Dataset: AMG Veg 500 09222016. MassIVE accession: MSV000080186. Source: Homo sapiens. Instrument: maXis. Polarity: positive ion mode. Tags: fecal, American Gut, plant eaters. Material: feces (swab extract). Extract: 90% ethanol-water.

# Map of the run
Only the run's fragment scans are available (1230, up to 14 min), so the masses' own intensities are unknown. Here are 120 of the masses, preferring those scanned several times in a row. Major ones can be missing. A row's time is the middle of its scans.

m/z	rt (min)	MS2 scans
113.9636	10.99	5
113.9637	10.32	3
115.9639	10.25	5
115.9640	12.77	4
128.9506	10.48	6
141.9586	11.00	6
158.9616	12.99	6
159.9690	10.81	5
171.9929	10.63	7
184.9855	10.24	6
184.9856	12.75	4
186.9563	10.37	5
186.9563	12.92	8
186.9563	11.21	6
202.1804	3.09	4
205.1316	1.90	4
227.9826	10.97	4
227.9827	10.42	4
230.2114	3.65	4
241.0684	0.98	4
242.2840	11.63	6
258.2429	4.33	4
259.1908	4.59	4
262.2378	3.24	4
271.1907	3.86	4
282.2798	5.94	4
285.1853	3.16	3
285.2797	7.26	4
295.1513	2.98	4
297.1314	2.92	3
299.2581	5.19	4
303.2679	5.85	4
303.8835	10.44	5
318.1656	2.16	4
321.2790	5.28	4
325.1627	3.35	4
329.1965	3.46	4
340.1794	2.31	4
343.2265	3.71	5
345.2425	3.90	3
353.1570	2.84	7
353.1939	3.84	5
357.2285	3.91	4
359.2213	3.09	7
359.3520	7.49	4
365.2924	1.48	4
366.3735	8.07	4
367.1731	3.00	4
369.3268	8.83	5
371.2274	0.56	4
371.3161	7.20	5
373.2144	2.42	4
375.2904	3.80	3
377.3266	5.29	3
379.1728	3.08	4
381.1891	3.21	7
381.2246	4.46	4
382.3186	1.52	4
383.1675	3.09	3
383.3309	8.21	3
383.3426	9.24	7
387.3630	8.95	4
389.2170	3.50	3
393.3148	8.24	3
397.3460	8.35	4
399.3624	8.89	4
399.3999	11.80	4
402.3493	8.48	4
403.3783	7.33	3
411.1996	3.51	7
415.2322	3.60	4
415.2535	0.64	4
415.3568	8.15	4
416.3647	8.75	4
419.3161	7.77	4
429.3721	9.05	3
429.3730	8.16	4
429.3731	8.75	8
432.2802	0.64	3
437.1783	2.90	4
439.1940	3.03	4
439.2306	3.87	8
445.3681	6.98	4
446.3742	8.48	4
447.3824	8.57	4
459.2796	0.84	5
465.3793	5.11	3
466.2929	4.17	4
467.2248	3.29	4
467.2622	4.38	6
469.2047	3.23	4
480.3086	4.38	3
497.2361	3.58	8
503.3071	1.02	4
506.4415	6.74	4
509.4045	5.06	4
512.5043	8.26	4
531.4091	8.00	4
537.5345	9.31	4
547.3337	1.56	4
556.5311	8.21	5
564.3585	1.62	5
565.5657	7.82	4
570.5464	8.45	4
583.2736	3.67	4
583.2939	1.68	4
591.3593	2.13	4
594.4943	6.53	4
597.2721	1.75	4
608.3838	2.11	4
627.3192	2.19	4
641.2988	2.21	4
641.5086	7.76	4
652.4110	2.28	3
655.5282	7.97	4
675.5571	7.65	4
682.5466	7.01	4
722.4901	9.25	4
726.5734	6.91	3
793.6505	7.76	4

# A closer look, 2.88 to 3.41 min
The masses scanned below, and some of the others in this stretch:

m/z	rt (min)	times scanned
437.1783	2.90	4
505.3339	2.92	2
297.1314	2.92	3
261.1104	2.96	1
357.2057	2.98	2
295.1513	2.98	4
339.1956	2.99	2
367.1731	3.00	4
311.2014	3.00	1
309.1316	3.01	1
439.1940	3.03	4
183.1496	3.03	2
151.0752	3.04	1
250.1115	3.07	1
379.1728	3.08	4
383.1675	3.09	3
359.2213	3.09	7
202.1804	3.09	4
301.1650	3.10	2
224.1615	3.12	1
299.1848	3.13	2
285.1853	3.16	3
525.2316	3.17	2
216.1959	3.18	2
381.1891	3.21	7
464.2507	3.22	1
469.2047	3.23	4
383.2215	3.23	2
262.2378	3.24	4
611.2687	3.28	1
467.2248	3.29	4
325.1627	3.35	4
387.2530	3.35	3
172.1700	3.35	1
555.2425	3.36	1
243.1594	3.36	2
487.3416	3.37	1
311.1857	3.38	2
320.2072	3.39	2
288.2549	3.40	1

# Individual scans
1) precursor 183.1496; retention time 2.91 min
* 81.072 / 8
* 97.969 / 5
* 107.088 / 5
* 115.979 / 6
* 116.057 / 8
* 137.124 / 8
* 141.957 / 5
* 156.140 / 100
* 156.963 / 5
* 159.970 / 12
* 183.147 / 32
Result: Best ion formula, uncertain: C10H19N2O+. This scan alone may not settle the call. Much of the strong signal is not assigned to this ion.

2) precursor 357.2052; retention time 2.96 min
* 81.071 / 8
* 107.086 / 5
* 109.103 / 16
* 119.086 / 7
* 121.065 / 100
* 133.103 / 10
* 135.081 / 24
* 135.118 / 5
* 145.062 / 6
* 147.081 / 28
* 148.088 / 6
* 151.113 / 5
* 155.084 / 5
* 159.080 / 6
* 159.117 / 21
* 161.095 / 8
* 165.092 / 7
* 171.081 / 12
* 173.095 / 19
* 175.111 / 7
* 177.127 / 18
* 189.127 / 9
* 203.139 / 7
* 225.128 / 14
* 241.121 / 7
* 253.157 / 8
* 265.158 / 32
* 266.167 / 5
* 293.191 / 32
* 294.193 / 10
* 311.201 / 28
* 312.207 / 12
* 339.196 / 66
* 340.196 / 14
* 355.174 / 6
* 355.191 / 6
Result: The ion is C22H29O4+. Confidence 1.00.
Peak assignments: m/z 339.196 C22H27O3+; m/z 311.201 C21H27O2+; m/z 293.191 C21H25O+; m/z 265.158 C19H21O+; m/z 253.157 C18H21O+; m/z 225.128 C16H17O+; m/z 189.127 C13H17O+; m/z 177.127 C12H17O+; m/z 175.111 C12H15O+; m/z 173.095 C12H13O+; m/z 171.081 C12H11O+; m/z 165.092 C10H13O2+; m/z 159.117 C12H15+; m/z 159.080 C11H11O+; m/z 147.081 C10H11O+; m/z 121.065 C8H9O+; m/z 119.086 C9H11+; m/z 107.086 C8H11+; m/z 81.071 C6H9+

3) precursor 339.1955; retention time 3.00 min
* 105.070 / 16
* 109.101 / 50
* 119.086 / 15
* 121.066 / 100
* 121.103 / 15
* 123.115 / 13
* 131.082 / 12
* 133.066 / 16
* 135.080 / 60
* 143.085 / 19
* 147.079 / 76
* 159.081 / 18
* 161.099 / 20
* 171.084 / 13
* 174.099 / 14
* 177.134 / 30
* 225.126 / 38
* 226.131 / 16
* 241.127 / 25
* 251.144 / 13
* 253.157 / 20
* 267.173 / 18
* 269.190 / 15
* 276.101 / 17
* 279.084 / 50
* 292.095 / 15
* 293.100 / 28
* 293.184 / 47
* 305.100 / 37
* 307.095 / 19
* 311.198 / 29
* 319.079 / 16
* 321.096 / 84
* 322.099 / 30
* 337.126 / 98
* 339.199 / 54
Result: Small ions: 143.085 C11H11+, 121.066 C8H9O+, 119.086 C9H11+, 109.101 C8H13+, 105.070 C8H9+. No confident formula. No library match.

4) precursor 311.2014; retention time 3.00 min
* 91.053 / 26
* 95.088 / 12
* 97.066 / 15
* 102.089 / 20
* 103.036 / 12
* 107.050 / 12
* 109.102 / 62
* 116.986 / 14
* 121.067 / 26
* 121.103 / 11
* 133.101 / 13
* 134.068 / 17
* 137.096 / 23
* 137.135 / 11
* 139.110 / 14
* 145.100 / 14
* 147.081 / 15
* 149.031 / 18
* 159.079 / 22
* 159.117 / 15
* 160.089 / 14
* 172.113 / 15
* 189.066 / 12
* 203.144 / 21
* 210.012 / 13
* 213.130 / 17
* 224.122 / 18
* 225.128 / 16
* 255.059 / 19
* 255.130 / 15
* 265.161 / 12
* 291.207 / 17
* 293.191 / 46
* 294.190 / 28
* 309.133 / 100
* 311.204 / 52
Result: Precursor loses H2O to 293.191. Small ions: 159.117 C12H15+, 133.101 C10H13+, 109.102 C8H13+. No confident formula. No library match.

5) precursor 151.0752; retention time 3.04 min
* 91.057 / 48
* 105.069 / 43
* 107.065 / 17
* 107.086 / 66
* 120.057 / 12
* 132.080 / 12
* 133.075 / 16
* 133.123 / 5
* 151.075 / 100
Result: C9H11O2+; most likely C9H10O2 as [M+H]+. No structure assigned. Confidence 0.89.
Peak assignments: m/z 151.075 C9H11O2+ precursor; m/z 120.057 C8H8O+•; m/z 107.086 C8H11+; m/z 105.069 C8H9+

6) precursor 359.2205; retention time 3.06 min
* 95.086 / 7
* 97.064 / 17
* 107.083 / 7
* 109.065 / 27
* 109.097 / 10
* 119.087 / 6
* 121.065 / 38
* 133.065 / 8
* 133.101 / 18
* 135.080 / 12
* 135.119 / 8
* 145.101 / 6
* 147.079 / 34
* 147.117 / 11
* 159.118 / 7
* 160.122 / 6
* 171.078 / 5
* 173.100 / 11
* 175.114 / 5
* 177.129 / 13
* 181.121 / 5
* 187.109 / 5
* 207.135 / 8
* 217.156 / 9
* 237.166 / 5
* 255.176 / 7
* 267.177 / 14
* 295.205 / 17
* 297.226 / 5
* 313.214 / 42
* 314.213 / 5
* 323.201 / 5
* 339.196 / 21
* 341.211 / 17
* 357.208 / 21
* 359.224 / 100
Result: C22H31O4+; most likely C22H30O4 as [M+H]+. No structure assigned.

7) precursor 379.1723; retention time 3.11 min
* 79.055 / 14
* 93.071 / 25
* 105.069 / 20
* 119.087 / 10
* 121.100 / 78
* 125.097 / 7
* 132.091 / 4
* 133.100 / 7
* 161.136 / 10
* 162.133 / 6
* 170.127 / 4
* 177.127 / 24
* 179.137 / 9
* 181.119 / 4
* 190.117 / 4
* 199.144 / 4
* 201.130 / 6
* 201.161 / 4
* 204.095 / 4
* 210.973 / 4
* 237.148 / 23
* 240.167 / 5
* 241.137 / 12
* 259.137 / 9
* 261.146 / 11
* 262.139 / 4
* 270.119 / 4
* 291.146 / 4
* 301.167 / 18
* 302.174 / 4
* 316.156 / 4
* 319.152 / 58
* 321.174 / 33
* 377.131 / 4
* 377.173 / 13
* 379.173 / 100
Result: C18H28NaO7+; most likely C18H28O7 as [M+Na]+. No structure assigned. Confidence 0.94. Likely class: Carboxylic acids and derivatives.
Peak assignments: m/z 379.173 C18H28NaO7+ precursor; m/z 319.152 C16H24NaO5+; m/z 261.146 C14H22NaO3+; m/z 237.148 C14H21O3+; m/z 181.119 C9H18NaO2+; m/z 177.127 C12H17O+; m/z 133.100 C10H13+; m/z 125.097 C8H13O+; m/z 121.100 C9H13+; m/z 105.069 C8H9+; m/z 93.071 C7H9+; m/z 79.055 C6H7+

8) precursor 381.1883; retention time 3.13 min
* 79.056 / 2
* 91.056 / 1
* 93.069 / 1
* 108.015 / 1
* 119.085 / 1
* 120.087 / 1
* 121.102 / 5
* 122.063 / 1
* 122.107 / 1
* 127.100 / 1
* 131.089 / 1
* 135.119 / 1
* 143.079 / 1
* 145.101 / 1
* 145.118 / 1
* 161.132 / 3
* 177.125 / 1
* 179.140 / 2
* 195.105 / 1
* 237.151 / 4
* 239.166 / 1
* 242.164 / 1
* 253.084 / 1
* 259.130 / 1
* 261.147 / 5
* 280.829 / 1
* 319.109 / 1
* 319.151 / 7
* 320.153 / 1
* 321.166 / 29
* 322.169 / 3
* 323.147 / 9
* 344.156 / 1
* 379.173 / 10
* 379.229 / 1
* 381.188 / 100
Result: C18H30NaO7+; most likely C18H30O7 as [M+Na]+. No structure assigned. Confidence 0.96.
Structure candidates for C18H30O7 [M+Na]+, most likely first: 2-[6-(2,4-diacetyloxybutyl)-3-methyloxan-2-yl]ethyl acetate, CC(=O)OCCC(CC1CCC(C)C(CCOC(C)=O)O1)OC(C)=O (0.16); not listed (0.84)
Peak assignments: m/z 381.188 C18H30NaO7+ precursor; m/z 321.166 C16H26NaO5+; m/z 319.151 C16H24NaO5+; m/z 261.147 C14H22NaO3+; m/z 259.130 C14H20NaO3+; m/z 179.140 C10H20NaO+; m/z 161.132 C12H17+; m/z 145.101 C11H13+; m/z 121.102 C9H13+

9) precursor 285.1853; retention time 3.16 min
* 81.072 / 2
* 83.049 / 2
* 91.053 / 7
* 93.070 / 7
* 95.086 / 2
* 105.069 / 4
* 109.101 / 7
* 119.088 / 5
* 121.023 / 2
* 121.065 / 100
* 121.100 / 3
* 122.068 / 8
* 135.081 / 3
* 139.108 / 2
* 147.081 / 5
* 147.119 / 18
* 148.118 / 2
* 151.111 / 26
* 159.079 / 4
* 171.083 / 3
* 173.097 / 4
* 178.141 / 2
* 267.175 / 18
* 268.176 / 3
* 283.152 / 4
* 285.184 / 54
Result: [M+H]+ of C19H24O2, probably Androsta-1,4-Dien-3,17-Dione, CC12C=CC(=O)C=C1CCC1C2CCC2(C)C(=O)CCC12. Confidence 0.74.
Structure candidates for C19H24O2 [M+H]+, most likely first: Androsta-1,4-Dien-3,17-Dione, CC12C=CC(=O)C=C1CCC1C2CCC2(C)C(=O)CCC12 (0.74); CC12CCC3C(CCC4=CC(=O)C=CC43C)C1CC(=O)C2 (0.10); not listed (0.16)
Peak assignments: m/z 285.184 C19H25O2+ precursor; m/z 267.175 C19H23O+; m/z 151.111 C10H15O+; m/z 147.081 C10H11O+; m/z 121.065 C8H9O+; m/z 109.101 C8H13+; m/z 105.069 C8H9+; m/z 93.070 C7H9+

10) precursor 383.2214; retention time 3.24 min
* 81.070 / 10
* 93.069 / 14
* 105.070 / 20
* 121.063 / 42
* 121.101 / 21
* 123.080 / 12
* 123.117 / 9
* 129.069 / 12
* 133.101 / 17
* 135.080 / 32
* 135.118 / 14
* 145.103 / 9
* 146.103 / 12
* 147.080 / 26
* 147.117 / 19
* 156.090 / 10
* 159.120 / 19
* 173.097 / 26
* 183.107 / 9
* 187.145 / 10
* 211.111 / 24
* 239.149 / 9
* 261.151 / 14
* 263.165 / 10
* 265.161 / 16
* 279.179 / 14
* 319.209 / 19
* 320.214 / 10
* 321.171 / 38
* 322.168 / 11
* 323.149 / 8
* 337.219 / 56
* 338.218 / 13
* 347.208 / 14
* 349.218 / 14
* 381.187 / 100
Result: Best ion formula, uncertain: C24H31O4+.

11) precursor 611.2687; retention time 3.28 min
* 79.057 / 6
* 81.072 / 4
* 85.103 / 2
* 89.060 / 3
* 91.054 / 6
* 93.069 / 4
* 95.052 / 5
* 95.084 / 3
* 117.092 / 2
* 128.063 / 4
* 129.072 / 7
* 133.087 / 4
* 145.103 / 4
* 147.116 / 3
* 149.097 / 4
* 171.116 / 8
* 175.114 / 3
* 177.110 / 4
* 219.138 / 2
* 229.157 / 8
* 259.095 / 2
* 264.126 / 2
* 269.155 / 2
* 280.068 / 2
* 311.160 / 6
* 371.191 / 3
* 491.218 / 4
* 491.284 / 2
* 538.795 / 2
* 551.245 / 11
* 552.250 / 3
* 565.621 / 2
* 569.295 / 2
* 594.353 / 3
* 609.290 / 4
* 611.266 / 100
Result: Best ion formula, uncertain: C28H44NaO13+.

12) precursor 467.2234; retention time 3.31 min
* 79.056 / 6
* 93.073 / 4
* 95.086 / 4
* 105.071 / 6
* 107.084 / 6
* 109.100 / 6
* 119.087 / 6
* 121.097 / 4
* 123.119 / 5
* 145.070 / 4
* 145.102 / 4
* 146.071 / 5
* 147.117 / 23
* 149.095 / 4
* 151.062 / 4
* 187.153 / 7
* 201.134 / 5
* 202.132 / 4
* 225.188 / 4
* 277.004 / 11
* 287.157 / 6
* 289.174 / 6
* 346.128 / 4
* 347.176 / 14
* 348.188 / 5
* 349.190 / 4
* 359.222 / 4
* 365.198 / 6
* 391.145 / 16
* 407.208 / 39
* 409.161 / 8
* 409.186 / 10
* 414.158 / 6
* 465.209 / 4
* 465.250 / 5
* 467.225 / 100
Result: Best ion formula, uncertain: C22H36NaO9+. This scan alone may not settle the call.

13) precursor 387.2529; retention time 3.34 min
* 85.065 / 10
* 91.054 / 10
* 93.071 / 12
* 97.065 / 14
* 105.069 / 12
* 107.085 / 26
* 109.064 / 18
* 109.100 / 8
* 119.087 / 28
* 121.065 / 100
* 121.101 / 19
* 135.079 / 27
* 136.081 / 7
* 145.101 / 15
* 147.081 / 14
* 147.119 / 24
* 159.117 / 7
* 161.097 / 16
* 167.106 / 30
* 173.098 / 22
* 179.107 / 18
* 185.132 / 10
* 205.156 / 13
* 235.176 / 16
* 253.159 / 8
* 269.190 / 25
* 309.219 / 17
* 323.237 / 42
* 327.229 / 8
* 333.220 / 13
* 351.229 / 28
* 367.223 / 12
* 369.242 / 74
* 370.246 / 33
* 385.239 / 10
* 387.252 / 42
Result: The ion is C24H35O4+. Confidence 0.99. Likely class: Steroids and steroid derivatives.
Structure candidates for C24H34O4 [M+H]+, most likely first: 7,12-Dioxochol-5-en-24-oic Acid, CC(CCC(=O)O)C1CCC2C3C(=O)C=C4CCCCC4(C)C3CC(=O)C12C (0.05); 3,12-Dioxochol-4-en-24-oic Acid, CC(CCC(=O)O)C1CCC2C3CCC4=CC(=O)CCC4(C)C3CC(=O)C12C (0.04); 1,7-Dioxo-5beta-chol-2-en-24-oic acid, CC(CCC(=O)O)C1CCC2C3C(=O)CC4CC=CC(=O)C4(C)C3CCC12C (0.03); 12alpha-Hydroxy-3-oxochola-1,4-dien-24-oic Acid, CC(CCC(=O)O)C1CCC2C3CCC4=CC(=O)C=CC4(C)C3CC(O)C12C (0.03); not listed (0.85)
Peak assignments: m/z 387.252 C24H35O4+ precursor; m/z 369.242 C24H33O3+; m/z 333.220 C24H29O+; m/z 323.237 C23H31O+; m/z 269.190 C19H25O+; m/z 253.159 C18H21O+; m/z 185.132 C14H17+; m/z 179.107 C11H15O2+; m/z 167.106 C10H15O2+; m/z 159.117 C12H15+; m/z 147.081 C10H11O+; m/z 145.101 C11H13+; m/z 121.101 C9H13+; m/z 121.065 C8H9O+; m/z 109.064 C7H9O+; m/z 107.085 C8H11+; m/z 105.069 C8H9+; m/z 97.065 C6H9O+; m/z 93.071 C7H9+; m/z 91.054 C7H7+; m/z 85.065 C5H9O+

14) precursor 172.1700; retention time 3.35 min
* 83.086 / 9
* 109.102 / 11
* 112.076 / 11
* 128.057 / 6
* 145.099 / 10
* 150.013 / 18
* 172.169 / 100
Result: Best ion formula, uncertain: C10H22NO+.

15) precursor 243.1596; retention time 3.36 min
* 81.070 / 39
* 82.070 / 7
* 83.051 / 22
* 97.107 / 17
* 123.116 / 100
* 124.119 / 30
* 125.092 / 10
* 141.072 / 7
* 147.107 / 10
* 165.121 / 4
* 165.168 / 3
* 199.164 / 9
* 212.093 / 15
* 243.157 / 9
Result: C13H23O4+; most likely C13H22O4 as [M+H]+. No structure assigned. This scan alone may not settle the call. Confidence 0.87.
Peak assignments: m/z 243.157 C13H23O4+ precursor; m/z 123.116 C9H15+; m/z 81.070 C6H9+

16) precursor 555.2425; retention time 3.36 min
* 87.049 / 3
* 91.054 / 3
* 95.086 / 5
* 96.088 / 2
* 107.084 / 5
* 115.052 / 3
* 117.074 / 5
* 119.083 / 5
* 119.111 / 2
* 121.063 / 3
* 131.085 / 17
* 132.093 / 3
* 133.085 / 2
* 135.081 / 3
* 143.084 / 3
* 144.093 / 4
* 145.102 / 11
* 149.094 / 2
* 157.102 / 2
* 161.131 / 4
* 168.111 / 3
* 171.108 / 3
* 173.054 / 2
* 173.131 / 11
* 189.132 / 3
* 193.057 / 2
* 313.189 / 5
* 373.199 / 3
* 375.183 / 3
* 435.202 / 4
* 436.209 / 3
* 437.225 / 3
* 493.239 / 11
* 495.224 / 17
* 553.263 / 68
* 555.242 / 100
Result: Small ions: 145.102 C11H13+, 131.085 C10H11+, 95.086 C7H11+. No confident formula. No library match.

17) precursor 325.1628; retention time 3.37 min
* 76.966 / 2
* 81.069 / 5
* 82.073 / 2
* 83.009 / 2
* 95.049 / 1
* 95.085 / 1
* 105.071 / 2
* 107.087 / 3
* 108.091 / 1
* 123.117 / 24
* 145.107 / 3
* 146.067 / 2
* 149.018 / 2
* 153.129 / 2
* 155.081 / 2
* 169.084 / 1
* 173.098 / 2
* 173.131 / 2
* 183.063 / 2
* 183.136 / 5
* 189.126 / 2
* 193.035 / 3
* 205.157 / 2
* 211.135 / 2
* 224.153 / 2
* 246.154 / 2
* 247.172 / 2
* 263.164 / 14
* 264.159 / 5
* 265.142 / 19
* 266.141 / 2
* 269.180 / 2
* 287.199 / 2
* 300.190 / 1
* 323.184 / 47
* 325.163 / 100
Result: Best ion formula, uncertain: C15H26NaO6+. This scan alone may not settle the call.

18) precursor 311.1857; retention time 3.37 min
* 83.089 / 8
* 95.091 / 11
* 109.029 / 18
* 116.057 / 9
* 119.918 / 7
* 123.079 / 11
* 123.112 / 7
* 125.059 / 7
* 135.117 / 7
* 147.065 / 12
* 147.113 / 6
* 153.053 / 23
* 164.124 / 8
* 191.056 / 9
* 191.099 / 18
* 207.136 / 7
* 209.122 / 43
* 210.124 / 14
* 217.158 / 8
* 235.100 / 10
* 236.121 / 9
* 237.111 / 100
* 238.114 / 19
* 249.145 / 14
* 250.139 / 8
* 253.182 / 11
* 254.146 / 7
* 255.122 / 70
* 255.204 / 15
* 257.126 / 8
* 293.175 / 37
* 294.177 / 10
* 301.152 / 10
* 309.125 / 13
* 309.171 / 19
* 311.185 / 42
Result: Best ion formula, uncertain: C17H27O5+. Confidence 0.57.
Peak assignments: m/z 311.185 C17H27O5+ precursor; m/z 293.175 C17H25O4+; m/z 255.122 C13H19O5+; m/z 237.111 C13H17O4+; m/z 217.158 C15H21O+; m/z 147.065 C6H11O4+; m/z 135.117 C10H15+; m/z 125.059 C7H9O2+; m/z 109.029 C6H5O2+

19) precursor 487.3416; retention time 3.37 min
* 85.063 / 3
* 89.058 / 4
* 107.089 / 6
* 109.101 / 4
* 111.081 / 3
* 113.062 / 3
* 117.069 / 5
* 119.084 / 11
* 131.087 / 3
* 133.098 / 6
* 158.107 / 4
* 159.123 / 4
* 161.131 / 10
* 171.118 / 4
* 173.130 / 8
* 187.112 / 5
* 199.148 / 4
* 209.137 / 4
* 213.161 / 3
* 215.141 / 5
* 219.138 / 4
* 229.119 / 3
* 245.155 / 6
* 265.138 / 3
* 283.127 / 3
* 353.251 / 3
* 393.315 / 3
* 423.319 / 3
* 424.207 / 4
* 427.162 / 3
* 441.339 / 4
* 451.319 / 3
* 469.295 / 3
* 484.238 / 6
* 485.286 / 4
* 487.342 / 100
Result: Best ion formula, uncertain: C30H47O5+.

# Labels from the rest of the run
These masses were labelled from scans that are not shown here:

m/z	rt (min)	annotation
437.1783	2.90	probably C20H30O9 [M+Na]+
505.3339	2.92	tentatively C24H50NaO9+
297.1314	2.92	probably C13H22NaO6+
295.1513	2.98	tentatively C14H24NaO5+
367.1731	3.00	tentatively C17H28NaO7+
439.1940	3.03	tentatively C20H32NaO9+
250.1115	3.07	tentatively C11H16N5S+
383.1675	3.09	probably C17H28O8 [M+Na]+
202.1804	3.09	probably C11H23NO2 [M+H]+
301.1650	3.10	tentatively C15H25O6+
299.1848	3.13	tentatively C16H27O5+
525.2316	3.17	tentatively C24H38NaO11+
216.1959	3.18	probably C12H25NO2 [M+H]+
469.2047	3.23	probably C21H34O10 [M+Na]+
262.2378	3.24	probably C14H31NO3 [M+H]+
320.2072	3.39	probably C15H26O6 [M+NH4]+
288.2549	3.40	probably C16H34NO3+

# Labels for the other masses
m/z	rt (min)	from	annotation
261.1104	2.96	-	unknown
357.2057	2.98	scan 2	C22H29O4+
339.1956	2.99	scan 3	unknown
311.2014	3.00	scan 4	unknown
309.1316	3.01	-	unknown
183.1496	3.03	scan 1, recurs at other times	tentatively C10H19N2O+ (the spectrum may be mixed) (perhaps background, or a peak's tail)
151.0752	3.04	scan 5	probably C9H10O2 [M+H]+
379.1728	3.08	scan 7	probably C18H28O7 [M+Na]+
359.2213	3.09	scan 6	probably C22H30O4 [M+H]+
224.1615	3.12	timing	probably [M+Na]+ of the molecule that gives 202.1804 (C11H23NO2)
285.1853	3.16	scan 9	likely Androsta-1,4-Dien-3,17-Dione, C19H24O2 [M+H]+
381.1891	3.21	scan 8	probably C18H30O7 [M+Na]+
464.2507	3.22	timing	probably [M+NH4]+ of the molecule that gives 469.2047 (C21H34O10)
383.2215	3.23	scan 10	tentatively C24H31O4+
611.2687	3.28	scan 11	tentatively C28H44NaO13+
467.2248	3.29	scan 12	tentatively C22H36NaO9+
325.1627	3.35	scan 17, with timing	probably [M+Na]+ of the molecule that gives 320.2072 (C15H26O6)
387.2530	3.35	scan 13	C24H35O4+
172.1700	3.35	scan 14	tentatively C10H22NO+
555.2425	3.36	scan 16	unknown
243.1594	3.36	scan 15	probably C13H22O4 [M+H]+
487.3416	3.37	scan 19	tentatively C30H47O5+
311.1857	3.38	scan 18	tentatively C17H27O5+

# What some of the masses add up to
- At 3.09 min, 2 masses probably come from one molecule, C11H23NO2: 202.1804 [M+H]+ and 224.1615 [M+Na]+.
- At 3.23 min, 2 masses probably come from one molecule, C21H34O10: 469.2047 [M+Na]+ and 464.2507 [M+NH4]+.
- At 3.39 min, 2 masses probably come from one molecule, C15H26O6: 320.2072 [M+NH4]+ and 325.1627 [M+Na]+.